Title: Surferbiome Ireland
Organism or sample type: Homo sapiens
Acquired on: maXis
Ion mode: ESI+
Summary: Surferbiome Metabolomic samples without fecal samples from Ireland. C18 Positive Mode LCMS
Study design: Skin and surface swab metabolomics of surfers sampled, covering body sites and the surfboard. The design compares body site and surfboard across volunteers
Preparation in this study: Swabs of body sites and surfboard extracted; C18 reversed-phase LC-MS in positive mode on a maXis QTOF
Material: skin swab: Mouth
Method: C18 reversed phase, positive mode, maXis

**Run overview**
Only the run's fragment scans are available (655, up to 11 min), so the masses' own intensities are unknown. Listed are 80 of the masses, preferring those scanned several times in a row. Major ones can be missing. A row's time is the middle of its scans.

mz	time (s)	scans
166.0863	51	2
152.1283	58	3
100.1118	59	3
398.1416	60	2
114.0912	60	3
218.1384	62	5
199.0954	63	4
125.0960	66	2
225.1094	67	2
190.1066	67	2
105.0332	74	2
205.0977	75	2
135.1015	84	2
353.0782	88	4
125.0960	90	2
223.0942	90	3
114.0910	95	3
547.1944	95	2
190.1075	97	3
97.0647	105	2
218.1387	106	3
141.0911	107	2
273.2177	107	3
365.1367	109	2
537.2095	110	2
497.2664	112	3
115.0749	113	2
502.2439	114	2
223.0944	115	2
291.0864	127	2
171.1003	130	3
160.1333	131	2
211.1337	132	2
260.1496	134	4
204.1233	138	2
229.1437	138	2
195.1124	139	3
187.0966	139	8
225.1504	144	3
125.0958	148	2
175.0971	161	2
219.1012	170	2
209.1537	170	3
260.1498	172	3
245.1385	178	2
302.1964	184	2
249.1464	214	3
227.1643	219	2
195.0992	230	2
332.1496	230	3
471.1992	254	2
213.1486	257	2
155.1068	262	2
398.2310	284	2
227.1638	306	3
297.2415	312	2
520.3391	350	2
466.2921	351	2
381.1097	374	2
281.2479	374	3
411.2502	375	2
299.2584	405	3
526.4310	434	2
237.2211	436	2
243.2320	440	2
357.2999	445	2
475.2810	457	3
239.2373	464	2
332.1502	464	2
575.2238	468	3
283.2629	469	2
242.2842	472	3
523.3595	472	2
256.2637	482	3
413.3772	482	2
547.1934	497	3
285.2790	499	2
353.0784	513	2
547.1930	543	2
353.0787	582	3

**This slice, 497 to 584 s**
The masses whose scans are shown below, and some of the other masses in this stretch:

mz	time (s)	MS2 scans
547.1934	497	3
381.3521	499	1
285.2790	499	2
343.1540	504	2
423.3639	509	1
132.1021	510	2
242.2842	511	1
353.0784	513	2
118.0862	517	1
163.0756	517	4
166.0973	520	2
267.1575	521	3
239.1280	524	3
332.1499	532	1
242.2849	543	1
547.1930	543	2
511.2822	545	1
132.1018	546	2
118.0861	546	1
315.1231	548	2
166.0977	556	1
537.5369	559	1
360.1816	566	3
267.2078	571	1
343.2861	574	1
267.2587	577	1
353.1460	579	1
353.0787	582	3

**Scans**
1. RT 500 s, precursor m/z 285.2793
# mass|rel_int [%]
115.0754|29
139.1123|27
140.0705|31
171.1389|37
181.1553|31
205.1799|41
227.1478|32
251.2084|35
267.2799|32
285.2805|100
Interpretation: Best ion formula, uncertain: C18H37O2+. Some main peaks are unassigned, so the spectrum may be mixed.

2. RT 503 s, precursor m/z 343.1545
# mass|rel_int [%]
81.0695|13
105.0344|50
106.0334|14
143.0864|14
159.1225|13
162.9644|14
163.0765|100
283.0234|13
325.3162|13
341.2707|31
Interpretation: Ion formula C20H23O5+; adduct and structure open. Some main peaks are unassigned, so the spectrum may be mixed.

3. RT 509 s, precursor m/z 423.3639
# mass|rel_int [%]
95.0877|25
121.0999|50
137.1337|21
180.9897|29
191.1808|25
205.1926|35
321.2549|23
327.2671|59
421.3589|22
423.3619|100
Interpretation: Best ion formula, uncertain: C30H47O+. This scan alone may not settle the call. Some main peaks are unassigned, so the spectrum may be mixed.

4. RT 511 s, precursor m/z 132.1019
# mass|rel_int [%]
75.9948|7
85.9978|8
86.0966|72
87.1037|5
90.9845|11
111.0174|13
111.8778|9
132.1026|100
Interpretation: [M+H]+ of C6H13NO2; a weak lead is Leucine, CC(C)CC(N)C(=O)O or something close to it. This scan alone may not settle the call. Estimated probability 0.59.
Annotated peaks:
86.0966 C5H12N+ (CH2O2 lost)
132.1026 C6H14NO2+ (precursor)

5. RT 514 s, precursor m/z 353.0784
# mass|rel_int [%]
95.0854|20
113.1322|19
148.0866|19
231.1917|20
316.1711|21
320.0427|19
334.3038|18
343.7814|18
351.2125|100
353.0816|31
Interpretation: Small ions: 148.0866 C8H10N3+, 113.1322 C8H17+, 95.0854 C7H11+.

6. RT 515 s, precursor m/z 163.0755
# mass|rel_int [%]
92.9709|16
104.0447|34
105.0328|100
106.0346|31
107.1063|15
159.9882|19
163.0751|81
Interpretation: C10H11O2+; most likely C10H10O2 as [M+H]+. No structure assigned.

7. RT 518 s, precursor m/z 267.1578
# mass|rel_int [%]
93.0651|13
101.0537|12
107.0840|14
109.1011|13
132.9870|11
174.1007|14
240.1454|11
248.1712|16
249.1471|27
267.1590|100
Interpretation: Best ion formula, uncertain: C15H23O4+. The call may need more than this one scan.

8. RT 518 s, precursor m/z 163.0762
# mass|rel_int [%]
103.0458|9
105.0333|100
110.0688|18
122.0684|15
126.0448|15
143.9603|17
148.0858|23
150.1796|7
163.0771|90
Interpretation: Tentative formulas, best first: C10H11O2+ 0.16.

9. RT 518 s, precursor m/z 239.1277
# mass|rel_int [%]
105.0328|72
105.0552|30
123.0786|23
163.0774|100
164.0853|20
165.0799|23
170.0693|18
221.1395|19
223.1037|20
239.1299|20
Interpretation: Best ion formula, uncertain: C13H19O4+. The call may need more than this one scan. Some main peaks are unassigned, so the spectrum may be mixed.

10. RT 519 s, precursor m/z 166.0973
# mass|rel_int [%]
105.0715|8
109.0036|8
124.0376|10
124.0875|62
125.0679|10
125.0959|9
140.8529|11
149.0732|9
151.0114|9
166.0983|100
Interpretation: Ion formula C8H12N3O+; adduct and structure open. This scan alone may not settle the call.

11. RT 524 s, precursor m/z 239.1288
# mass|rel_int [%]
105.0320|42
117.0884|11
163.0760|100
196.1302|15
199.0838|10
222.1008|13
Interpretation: Best ion formula, uncertain: C13H19O4+. The call may need more than this one scan. Estimated probability 0.53.
Annotated peaks:
163.0760 C10H11O2+ (C3H8O2 lost)

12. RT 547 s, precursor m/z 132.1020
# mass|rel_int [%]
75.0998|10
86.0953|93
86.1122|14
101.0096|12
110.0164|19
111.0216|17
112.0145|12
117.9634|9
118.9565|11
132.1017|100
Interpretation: Ion formula C6H14NO2+; adduct and structure open.

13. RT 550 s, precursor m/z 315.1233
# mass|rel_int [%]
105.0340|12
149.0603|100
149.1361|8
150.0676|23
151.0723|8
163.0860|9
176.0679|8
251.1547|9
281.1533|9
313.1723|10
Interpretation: C18H19O5+; most likely C18H18O5 as [M+H]+. No structure assigned. Estimated probability 0.90.
Annotated peaks:
105.0340 C7H5O+
149.0603 C9H9O2+
150.0676 C9H10O2+•
Candidates for C18H18O5 [M+H]+, with the chance of each:
Diethylene glycol dibenzoate, O=C(OCCOCCOC(=O)c1ccccc1)c1ccccc1 (0.31)
none of these (0.69)

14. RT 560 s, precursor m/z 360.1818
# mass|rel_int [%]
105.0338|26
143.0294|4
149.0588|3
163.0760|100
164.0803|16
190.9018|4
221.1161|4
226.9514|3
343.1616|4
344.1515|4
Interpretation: Tentatively Di(propylene glycol) dibenzoate, CC(COCC(C)OC(=O)c1ccccc1)OC(=O)c1ccccc1 (C20H22O5, [M+NH4]+). Estimated probability 0.60. Class: Benzene and substituted derivatives.
Annotated peaks:
105.0338 C7H5O+
163.0760 C10H11O2+
221.1161 C13H17O3+
Candidates for C20H22O5 [M+NH4]+, with the chance of each:
Di(propylene glycol) dibenzoate, CC(COCC(C)OC(=O)c1ccccc1)OC(=O)c1ccccc1 (0.60)
2-(2-benzoyloxypropoxy)propyl benzoate, CC(COC(=O)c1ccccc1)OCC(C)OC(=O)c1ccccc1 (0.14)
2-(1-benzoyloxypropan-2-yloxy)propyl benzoate, CC(COC(=O)c1ccccc1)OC(C)COC(=O)c1ccccc1 (0.06)
3-(3-benzoyloxypropoxy)propyl benzoate, O=C(OCCCOCCCOC(=O)c1ccccc1)c1ccccc1 (0.04)
none of these (0.16)

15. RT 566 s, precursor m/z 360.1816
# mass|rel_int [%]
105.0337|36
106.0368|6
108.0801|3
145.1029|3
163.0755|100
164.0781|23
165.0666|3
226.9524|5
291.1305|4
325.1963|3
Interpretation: Best ion formula, uncertain: C20H26NO5+. This scan alone may not settle the call. Estimated probability 0.77.
Annotated peaks:
105.0337 C7H5O+
163.0755 C10H11O2+

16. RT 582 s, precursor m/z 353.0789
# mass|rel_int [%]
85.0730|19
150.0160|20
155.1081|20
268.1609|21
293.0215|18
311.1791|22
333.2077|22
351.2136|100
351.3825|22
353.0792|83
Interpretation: No annotation.

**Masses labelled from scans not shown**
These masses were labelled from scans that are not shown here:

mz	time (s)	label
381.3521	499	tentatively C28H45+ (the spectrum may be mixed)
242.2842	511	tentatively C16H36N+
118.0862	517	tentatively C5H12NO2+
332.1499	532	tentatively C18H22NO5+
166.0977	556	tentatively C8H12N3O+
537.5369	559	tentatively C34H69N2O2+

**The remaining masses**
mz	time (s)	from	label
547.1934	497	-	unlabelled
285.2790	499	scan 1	tentatively C18H37O2+ (the spectrum may be mixed)
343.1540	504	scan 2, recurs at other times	probably C20H23O5+ (the spectrum may be mixed) (perhaps background, or a peak's tail)
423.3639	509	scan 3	tentatively C30H47O+ (the spectrum may be mixed)
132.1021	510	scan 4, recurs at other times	tentatively Leucine or an isomer, C6H13NO2 [M+H]+ (perhaps background, or a peak's tail)
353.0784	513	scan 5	unlabelled
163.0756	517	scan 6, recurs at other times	probably C10H10O2 [M+H]+ (perhaps background, or a peak's tail)
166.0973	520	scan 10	probably C8H12N3O+
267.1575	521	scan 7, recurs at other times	tentatively C15H23O4+ (perhaps background, or a peak's tail)
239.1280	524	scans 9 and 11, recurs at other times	tentatively C13H19O4+ (the spectrum may be mixed) (perhaps background, or a peak's tail)
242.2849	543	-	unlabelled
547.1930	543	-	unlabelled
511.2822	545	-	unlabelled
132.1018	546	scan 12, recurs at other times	probably C6H14NO2+ (perhaps background, or a peak's tail)
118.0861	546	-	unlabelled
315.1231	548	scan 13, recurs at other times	probably C18H18O5 [M+H]+ (perhaps background, or a peak's tail)
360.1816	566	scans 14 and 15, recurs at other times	tentatively Di(propylene glycol) dibenzoate, C20H22O5 [M+NH4]+, usually a lab contaminant (perhaps background, or a peak's tail)
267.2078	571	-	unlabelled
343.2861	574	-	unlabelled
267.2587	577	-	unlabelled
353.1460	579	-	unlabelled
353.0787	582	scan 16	unlabelled